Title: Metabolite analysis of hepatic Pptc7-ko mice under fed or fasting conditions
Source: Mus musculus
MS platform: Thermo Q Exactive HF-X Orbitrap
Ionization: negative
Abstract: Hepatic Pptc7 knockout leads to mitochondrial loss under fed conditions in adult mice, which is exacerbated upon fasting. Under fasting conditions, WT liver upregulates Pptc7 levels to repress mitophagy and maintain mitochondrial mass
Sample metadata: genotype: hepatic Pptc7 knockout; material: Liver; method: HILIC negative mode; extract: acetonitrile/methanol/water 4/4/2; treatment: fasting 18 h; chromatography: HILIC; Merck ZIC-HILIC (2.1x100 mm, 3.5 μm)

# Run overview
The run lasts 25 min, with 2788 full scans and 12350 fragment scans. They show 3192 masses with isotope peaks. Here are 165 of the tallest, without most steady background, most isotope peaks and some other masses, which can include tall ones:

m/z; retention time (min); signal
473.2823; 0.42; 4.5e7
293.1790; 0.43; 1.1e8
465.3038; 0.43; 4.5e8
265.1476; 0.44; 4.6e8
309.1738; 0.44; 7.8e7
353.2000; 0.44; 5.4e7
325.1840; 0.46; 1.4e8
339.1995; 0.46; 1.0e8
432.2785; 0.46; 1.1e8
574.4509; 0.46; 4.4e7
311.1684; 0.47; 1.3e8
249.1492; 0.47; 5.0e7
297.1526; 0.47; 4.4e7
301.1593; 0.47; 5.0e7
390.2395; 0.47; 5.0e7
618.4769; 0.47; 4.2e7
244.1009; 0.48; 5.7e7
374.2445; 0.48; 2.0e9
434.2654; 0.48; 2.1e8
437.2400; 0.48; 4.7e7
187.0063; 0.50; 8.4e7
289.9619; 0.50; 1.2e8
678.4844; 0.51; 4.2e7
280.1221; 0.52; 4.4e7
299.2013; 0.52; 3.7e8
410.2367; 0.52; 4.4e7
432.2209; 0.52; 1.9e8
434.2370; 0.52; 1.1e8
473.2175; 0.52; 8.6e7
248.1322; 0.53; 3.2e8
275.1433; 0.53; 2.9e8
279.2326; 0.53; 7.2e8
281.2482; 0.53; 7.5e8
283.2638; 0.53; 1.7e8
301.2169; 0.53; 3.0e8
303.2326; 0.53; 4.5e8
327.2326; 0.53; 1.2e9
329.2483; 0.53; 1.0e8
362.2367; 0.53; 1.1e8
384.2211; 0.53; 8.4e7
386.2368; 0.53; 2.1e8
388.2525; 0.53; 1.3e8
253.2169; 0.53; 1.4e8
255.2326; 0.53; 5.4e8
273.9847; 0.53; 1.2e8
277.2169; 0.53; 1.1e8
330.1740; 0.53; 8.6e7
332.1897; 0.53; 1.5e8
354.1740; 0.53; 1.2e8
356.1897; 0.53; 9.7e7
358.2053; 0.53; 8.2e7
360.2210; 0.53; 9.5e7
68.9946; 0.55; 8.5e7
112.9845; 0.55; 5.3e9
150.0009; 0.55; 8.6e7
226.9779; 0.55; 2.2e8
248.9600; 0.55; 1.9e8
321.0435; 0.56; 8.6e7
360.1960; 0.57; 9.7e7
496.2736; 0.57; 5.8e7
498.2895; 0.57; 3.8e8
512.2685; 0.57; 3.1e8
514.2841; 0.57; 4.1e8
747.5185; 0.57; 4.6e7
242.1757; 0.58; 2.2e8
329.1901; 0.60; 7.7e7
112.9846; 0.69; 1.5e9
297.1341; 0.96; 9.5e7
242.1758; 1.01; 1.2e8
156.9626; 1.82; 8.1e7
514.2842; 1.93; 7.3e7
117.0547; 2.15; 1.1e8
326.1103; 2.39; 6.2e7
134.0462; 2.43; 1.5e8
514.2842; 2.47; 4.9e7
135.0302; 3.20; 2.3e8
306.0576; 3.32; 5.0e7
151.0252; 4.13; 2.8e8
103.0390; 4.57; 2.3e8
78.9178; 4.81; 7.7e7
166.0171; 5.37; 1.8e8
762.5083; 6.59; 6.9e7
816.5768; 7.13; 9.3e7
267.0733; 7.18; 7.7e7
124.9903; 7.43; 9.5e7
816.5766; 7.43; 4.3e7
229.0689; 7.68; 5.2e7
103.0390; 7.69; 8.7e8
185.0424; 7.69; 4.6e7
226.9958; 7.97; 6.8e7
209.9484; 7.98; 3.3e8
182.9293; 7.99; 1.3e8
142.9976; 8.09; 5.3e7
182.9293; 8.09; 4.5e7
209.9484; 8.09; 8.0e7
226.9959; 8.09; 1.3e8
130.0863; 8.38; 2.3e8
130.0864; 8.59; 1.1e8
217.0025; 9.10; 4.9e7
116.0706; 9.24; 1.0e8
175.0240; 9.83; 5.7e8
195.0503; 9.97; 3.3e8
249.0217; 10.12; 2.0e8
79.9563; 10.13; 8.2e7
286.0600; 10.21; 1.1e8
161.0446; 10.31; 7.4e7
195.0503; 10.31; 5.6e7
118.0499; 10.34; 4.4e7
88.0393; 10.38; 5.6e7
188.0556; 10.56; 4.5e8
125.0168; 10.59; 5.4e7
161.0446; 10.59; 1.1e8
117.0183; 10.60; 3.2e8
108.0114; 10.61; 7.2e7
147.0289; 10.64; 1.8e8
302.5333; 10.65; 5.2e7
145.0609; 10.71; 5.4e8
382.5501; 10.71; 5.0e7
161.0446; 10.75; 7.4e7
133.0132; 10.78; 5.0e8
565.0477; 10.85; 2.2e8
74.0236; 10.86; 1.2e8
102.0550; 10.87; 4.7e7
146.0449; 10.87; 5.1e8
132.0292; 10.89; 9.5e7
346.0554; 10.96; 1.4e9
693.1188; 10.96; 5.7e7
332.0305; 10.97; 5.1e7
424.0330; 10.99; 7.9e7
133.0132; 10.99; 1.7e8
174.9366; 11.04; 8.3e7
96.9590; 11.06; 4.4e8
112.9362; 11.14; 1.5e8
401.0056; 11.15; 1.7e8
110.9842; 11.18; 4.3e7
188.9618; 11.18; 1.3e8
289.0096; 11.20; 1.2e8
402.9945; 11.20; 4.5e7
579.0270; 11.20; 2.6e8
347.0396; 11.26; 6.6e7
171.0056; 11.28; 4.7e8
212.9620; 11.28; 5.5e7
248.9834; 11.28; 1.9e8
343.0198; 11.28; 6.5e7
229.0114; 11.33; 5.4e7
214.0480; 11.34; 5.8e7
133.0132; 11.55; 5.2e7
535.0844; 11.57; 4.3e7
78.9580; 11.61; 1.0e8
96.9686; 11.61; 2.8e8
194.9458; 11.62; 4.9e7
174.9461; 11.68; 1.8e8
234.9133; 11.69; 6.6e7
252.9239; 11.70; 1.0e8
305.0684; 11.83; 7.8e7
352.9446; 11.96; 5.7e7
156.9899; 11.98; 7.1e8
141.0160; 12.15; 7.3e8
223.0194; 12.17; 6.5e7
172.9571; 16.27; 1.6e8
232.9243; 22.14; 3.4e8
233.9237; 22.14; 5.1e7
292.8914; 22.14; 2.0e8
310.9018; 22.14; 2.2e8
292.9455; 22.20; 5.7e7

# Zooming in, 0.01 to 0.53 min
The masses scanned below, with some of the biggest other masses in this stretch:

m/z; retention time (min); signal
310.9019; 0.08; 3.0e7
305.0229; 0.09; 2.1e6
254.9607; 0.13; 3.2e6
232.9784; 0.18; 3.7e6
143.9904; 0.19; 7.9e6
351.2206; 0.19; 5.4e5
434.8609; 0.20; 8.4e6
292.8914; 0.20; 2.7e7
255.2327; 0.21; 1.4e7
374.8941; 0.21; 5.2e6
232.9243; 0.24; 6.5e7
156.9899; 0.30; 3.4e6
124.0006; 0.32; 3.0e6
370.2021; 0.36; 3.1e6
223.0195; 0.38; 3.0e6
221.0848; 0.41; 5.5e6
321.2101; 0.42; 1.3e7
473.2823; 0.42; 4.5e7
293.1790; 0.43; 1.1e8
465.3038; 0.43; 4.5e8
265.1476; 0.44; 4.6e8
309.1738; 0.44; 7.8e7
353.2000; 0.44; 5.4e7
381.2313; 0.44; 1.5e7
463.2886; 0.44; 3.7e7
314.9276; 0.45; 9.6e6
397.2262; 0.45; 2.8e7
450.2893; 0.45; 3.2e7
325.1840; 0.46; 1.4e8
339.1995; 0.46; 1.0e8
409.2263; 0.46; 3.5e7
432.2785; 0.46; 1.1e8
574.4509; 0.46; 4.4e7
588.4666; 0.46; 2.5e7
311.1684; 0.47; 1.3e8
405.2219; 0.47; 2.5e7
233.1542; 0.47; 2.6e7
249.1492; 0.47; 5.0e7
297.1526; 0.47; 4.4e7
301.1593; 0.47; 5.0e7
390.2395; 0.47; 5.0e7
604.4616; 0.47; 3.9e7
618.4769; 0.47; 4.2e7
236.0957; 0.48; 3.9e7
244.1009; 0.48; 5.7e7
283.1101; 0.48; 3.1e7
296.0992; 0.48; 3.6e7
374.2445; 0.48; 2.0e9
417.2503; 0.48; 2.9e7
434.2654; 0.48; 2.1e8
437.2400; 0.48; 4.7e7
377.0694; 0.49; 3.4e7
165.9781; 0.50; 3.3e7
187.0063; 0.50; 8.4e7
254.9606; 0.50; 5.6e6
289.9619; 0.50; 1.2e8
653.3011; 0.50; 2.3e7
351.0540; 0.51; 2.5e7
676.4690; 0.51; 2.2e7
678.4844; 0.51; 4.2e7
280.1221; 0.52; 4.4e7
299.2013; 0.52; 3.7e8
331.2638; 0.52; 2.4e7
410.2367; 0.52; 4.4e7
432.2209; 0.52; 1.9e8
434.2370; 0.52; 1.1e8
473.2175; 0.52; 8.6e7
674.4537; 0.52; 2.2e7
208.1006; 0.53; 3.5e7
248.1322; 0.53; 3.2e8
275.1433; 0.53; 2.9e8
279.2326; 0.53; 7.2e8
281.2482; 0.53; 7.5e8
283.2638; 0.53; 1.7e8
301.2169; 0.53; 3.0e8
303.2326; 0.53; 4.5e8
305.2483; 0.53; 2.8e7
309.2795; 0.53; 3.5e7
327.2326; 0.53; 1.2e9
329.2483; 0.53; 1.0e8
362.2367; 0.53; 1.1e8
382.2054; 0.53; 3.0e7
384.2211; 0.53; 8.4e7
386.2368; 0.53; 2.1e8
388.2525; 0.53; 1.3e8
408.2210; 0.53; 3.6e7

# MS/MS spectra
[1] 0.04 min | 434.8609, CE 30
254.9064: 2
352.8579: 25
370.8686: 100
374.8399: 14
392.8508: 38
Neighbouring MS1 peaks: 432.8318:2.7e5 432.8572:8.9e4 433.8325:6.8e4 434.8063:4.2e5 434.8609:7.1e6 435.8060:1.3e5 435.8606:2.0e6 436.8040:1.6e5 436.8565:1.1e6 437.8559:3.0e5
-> Reads as inorganic or metal-containing ion.

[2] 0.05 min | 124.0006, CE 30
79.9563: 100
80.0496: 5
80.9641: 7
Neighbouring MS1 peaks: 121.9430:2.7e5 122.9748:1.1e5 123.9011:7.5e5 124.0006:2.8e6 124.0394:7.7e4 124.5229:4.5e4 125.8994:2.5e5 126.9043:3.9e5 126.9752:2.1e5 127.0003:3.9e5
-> Reads as inorganic or metal-containing ion. A better scan would help confirm this.

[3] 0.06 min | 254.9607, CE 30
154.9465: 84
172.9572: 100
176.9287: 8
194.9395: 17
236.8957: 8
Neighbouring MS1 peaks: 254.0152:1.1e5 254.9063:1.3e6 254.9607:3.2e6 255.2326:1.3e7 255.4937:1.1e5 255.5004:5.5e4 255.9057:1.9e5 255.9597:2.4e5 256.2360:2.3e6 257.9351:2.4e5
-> Reads as inorganic or metal-containing ion. The spectrum may be mixed.

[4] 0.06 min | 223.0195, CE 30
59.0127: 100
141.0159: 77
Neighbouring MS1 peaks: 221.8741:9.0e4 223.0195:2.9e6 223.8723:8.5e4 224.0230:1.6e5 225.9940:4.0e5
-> Reads as salt cluster ion (C6H9O6Na2-).

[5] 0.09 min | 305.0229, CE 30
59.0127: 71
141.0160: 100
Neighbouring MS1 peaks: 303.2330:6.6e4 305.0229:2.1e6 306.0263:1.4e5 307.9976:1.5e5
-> Reads as salt cluster ion (C8H12O8Na3-).

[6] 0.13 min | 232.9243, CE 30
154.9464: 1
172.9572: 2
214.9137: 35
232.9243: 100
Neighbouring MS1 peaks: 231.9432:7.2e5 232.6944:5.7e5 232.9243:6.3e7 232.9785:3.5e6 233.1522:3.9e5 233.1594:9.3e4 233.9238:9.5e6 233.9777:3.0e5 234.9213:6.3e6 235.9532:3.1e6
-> Reads as inorganic or metal-containing ion.

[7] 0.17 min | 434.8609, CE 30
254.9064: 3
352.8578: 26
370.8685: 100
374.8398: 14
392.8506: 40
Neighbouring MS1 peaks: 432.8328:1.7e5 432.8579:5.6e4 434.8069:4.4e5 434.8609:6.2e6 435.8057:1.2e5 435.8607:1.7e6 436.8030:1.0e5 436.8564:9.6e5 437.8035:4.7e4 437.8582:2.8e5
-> Reads as inorganic or metal-containing ion.

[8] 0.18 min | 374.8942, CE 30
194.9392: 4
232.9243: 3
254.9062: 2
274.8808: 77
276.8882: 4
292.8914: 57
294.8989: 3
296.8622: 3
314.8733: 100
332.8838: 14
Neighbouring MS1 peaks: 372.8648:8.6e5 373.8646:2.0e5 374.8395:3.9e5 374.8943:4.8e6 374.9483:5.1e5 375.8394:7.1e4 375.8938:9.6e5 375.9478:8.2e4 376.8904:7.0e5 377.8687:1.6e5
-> Reads as inorganic or metal-containing ion.

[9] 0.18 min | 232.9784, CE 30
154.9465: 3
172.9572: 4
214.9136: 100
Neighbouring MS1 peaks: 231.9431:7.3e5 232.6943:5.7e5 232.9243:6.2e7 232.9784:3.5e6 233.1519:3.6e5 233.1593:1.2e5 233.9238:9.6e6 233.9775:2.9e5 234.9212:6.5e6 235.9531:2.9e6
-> Reads as inorganic or metal-containing ion. The spectrum may be mixed.

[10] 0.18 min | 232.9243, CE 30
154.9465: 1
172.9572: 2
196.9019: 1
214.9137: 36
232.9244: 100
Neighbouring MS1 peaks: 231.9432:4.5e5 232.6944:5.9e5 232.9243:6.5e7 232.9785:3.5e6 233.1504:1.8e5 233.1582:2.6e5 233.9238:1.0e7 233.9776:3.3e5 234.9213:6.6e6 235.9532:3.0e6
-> Reads as inorganic or metal-containing ion.

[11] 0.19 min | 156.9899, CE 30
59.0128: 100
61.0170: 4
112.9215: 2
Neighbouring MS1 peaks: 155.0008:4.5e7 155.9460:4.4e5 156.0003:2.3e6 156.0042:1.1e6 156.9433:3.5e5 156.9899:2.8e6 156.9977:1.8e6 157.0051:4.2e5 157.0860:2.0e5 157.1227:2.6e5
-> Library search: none. No formula scored well. Mass differences fit H3PO4 to 59.0128. The spectrum may be mixed.

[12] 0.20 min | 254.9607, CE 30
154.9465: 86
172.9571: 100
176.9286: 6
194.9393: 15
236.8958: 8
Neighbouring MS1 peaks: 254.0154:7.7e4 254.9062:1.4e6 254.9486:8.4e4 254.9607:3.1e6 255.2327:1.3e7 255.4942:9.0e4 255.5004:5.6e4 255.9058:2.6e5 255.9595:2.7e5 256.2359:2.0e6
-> Reads as inorganic or metal-containing ion. The spectrum may be mixed.

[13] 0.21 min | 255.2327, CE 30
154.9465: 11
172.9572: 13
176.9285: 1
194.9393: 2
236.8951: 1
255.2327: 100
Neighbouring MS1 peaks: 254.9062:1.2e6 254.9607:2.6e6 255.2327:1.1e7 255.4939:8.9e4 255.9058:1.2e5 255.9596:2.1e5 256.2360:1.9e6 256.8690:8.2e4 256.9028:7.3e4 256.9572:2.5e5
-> C16H31O2-; most likely C16H32O2 as [M-H]-. No structure assigned.

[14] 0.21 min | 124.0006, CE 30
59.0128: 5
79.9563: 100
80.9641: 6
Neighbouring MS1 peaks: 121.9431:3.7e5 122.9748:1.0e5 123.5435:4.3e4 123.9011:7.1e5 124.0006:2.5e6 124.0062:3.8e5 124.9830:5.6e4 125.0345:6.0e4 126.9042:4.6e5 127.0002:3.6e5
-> Reads as inorganic or metal-containing ion. A better scan would help confirm this.

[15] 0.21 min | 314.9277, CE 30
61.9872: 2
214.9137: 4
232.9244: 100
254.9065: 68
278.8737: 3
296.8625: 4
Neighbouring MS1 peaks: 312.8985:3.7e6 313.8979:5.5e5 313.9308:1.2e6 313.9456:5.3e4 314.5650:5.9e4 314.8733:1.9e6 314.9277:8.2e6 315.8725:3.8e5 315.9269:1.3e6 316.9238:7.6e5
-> Reads as inorganic or metal-containing ion.

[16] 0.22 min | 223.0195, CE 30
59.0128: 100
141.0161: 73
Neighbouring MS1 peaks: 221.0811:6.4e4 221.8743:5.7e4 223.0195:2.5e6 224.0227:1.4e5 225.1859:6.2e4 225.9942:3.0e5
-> Reads as salt cluster ion (C6H9O6Na2-).

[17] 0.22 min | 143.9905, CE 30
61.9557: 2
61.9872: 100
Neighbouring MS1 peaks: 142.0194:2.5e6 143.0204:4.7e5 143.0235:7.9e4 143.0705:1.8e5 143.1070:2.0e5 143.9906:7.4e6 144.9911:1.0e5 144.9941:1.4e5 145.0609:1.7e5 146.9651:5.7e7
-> Reads as salt cluster ion (C2H3NO5Na-). A better scan would help confirm this.

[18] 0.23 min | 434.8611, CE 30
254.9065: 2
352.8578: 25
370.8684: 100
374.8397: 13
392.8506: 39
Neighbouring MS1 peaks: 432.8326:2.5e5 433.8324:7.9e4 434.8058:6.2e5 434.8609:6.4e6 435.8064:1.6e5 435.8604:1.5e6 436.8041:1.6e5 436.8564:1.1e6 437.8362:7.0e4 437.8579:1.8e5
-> Reads as inorganic or metal-containing ion.

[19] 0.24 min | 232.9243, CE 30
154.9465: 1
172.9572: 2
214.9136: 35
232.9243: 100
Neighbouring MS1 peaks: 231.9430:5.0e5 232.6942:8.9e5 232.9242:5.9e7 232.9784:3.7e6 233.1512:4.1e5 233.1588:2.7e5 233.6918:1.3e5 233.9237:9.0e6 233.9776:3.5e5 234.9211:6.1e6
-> Reads as inorganic or metal-containing ion.

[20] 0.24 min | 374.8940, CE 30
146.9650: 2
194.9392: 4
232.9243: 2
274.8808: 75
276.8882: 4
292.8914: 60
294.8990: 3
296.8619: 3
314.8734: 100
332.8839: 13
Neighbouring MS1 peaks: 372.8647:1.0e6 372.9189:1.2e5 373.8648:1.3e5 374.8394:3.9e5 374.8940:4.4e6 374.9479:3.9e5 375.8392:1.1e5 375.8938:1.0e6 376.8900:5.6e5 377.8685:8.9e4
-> Reads as inorganic or metal-containing ion.

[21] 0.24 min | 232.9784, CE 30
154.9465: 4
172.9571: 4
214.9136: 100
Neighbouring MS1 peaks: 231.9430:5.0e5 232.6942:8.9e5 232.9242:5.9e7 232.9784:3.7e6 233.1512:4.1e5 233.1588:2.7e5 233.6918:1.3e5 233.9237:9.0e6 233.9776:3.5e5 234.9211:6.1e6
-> Reads as inorganic or metal-containing ion. The spectrum may be mixed.

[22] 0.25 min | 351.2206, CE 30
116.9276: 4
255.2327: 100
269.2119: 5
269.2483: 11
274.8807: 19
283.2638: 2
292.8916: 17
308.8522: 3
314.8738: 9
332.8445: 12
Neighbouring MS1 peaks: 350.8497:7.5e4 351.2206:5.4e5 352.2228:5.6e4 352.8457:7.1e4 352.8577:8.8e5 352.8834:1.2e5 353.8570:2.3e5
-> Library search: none. Tentative formulas, best first: C17H35O5S-, score 0.15.

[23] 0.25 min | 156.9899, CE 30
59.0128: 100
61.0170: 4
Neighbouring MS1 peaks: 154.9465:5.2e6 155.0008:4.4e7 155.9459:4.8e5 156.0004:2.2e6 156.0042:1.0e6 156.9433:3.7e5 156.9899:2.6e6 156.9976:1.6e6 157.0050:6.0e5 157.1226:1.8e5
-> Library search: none. No formula scored well. Mass differences fit H3PO4 to 59.0128. The spectrum may be mixed.

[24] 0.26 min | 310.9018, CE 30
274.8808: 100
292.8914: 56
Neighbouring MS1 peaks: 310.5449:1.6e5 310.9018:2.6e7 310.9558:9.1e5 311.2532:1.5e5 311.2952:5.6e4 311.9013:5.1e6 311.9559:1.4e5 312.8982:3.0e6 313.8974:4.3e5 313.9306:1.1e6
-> Best ion formula, uncertain: C5H5Cl2O9S-. Another ion of the same compound would help confirm this.
Peak assignments:
- m/z 292.8914 C5H3Cl2O8S-
- m/z 274.8808 C5HCl2O7S-

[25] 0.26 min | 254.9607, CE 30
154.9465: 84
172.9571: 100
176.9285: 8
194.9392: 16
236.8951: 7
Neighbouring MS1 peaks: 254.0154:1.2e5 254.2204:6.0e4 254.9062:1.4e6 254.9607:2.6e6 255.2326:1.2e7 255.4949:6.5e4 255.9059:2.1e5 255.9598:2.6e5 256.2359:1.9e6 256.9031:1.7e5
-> Reads as inorganic or metal-containing ion. The spectrum may be mixed.

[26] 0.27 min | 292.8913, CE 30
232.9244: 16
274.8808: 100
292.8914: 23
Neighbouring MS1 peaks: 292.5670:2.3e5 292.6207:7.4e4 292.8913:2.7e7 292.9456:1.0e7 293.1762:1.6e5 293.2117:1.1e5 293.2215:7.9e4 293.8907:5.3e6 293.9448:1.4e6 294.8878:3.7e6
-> Best ion formula, uncertain: C5H3Cl2O8S-. A better scan would help confirm this.
Peak assignments:
- m/z 292.8914 C5H3Cl2O8S- (precursor)
- m/z 274.8808 C5HCl2O7S-
- m/z 232.9244 C4H3Cl2O7-

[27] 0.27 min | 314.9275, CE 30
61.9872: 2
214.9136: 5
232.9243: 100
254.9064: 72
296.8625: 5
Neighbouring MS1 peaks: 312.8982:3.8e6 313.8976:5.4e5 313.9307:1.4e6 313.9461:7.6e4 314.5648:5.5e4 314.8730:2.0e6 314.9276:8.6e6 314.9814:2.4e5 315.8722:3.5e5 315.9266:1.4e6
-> Reads as inorganic or metal-containing ion.

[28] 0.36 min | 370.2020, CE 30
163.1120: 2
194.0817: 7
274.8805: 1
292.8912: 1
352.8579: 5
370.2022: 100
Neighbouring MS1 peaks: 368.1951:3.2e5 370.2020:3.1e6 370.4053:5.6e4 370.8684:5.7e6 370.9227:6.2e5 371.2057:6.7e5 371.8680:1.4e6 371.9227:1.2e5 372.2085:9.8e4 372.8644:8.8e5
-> Best ion formula, uncertain: C22H28NO4-.
Peak assignments:
- m/z 370.2022 C22H28NO4- (precursor)
- m/z 194.0817 C10H12NO3-
- m/z 163.1120 C11H15O-

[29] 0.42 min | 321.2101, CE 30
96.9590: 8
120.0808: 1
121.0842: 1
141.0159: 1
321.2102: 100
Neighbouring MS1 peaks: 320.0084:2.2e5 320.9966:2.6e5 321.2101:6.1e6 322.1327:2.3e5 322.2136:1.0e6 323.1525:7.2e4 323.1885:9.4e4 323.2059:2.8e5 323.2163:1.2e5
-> C16H33O4S-; most likely C16H34O4S as [M-H]-. No structure assigned.
Peak assignments:
- m/z 321.2102 C16H33O4S- (precursor)
- m/z 96.9590 HO4S-

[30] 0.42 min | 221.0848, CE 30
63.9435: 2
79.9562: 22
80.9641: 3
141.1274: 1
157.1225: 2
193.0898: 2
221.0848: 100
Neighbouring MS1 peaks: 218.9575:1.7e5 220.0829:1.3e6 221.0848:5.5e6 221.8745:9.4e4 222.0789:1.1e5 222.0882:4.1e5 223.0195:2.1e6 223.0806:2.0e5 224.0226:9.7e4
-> Composition C9H17O4S-; not identified further.
Peak assignments:
- m/z 221.0848 C9H17O4S- (precursor)
- m/z 193.0898 C8H17O3S-
- m/z 157.1225 C9H17O2-
- m/z 141.1274 C9H17O-
- m/z 80.9641 HO3S-

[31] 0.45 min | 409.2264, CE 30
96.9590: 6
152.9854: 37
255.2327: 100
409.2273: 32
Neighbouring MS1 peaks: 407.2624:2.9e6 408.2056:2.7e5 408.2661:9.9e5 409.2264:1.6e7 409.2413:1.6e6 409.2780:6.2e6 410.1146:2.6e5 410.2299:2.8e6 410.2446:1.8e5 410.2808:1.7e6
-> Composition C19H37O7S-; not identified further. Class: Glycerolipids.
Peak assignments:
- m/z 409.2273 C19H37O7S- (precursor)
- m/z 255.2327 C16H31O2-
- m/z 152.9854 C3H5O5S-
- m/z 96.9590 HO4S-

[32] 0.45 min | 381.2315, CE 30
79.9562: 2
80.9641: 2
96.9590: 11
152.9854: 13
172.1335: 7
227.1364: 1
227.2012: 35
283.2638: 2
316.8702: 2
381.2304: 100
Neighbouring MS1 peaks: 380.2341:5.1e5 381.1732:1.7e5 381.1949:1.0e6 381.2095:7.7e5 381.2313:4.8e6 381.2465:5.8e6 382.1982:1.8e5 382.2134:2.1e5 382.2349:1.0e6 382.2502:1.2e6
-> Appears at about the same time as scan 29, and together they fit one molecule, C16H34O4S, as [M-H]- there and [M+CH3COO]- here. So this ion is probably C18H37O6S-.
Possible structures for C18H38O6S [M-H]- (probability):
- 0.05 CCCCCCCCCCCCCCCOCC(O)COS(=O)(=O)O (in silico)
- 0.05 CCCCCCCCCCCCCCCOCC(CO)OS(=O)(=O)O (in silico)
- 0.90 something else
Peak assignments:
- m/z 381.2304 C18H37O6S- (precursor)
- m/z 283.2638 C18H35O2-
- m/z 227.2012 C14H27O2-
- m/z 152.9854 C3H5O5S-
- m/z 96.9590 HO4S-
- m/z 80.9641 HO3S-

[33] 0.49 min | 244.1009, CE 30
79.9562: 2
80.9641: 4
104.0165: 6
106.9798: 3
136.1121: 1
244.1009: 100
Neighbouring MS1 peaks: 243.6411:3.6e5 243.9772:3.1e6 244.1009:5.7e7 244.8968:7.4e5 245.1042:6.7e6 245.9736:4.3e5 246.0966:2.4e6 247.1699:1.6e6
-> Composition C11H18NO3S-; not identified further.
Peak assignments:
- m/z 244.1009 C11H18NO3S- (precursor)
- m/z 136.1121 C9H14N-
- m/z 106.9798 C2H3O3S-
- m/z 104.0165 C3H6NOS-
- m/z 80.9641 HO3S-

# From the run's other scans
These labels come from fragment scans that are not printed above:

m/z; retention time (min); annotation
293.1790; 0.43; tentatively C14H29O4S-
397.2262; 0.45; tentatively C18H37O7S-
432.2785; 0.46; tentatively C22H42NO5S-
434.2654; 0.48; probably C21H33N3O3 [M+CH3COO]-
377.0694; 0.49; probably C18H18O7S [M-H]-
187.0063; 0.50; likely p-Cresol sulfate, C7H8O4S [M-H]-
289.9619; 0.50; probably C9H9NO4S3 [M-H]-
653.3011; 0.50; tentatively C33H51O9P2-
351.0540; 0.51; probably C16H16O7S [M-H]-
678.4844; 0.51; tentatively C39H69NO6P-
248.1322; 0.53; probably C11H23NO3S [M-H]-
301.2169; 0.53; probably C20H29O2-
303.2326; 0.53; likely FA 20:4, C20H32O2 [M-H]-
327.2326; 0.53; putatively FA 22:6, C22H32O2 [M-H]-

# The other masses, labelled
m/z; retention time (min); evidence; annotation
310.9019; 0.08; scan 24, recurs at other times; tentatively C5H5Cl2O9S- (perhaps background, or a peak's tail)
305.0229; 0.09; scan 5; probably a salt cluster ion
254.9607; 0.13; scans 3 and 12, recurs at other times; probably an inorganic or metal-containing ion (perhaps background, or a peak's tail)
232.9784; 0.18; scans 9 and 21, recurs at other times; probably an inorganic or metal-containing ion (perhaps background, or a peak's tail)
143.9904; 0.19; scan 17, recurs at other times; probably a salt cluster ion (perhaps background, or a peak's tail)
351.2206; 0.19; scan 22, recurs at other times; unassigned (perhaps background, or a peak's tail)
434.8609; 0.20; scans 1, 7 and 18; probably an inorganic or metal-containing ion
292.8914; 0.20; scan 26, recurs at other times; tentatively C5H3Cl2O8S- (perhaps background, or a peak's tail)
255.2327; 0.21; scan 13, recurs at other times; probably C16H32O2 [M-H]- (perhaps background, or a peak's tail)
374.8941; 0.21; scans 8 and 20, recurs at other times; probably an inorganic or metal-containing ion (perhaps background, or a peak's tail)
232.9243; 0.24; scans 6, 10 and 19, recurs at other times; probably an inorganic or metal-containing ion (perhaps background, or a peak's tail)
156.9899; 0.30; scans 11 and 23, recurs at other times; unassigned (perhaps background, or a peak's tail)
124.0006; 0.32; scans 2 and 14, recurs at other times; probably an inorganic or metal-containing ion (perhaps background, or a peak's tail)
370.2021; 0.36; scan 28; tentatively C22H28NO4-
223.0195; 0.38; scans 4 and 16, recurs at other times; probably a salt cluster ion (perhaps background, or a peak's tail)
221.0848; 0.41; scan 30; C9H17O4S-
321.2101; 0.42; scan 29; probably C16H34O4S [M-H]-
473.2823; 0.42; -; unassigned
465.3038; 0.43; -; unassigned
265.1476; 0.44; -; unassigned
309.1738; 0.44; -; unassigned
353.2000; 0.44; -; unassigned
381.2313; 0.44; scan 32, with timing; probably [M+CH3COO]- of the molecule that gives 321.2101 (C16H34O4S)
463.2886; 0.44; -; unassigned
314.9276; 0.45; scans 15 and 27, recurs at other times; probably an inorganic or metal-containing ion (perhaps background, or a peak's tail)
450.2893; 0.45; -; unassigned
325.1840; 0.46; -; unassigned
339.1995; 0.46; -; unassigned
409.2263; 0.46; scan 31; C19H37O7S-
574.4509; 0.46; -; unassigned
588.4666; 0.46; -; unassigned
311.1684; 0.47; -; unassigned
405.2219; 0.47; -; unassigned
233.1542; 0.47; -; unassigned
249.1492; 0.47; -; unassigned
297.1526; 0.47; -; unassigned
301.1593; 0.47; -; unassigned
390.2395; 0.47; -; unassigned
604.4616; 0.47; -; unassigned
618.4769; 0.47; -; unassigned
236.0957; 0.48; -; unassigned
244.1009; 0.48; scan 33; C11H18NO3S-
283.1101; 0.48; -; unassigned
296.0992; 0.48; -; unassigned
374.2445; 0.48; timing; probably [M-H]- of the molecule that gives 434.2654 (C21H33N3O3)
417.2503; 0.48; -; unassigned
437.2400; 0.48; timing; probably [M+NO3]- of the molecule that gives 434.2654 (C21H33N3O3)
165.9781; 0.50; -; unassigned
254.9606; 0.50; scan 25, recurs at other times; probably an inorganic or metal-containing ion (perhaps background, or a peak's tail)
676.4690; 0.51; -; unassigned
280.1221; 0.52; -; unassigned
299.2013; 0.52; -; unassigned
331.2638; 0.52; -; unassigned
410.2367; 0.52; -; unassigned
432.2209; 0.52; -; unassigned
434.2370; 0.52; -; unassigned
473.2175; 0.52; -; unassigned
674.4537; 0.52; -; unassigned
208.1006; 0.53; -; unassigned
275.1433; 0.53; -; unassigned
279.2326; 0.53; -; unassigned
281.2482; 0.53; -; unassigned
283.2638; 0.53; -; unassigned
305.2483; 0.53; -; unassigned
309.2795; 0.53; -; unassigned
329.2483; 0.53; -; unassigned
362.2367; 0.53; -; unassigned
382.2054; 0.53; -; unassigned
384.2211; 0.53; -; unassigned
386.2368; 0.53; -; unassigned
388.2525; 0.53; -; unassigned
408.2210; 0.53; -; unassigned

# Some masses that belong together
- At 0.42 min, 2 masses probably come from one molecule, C16H34O4S: 321.2101 [M-H]- and 381.2313 [M+CH3COO]-.
- At 0.48 min, 3 masses probably come from one molecule, C21H33N3O3: 434.2654 [M+CH3COO]-, 374.2445 [M-H]- and 437.2400 [M+NO3]-.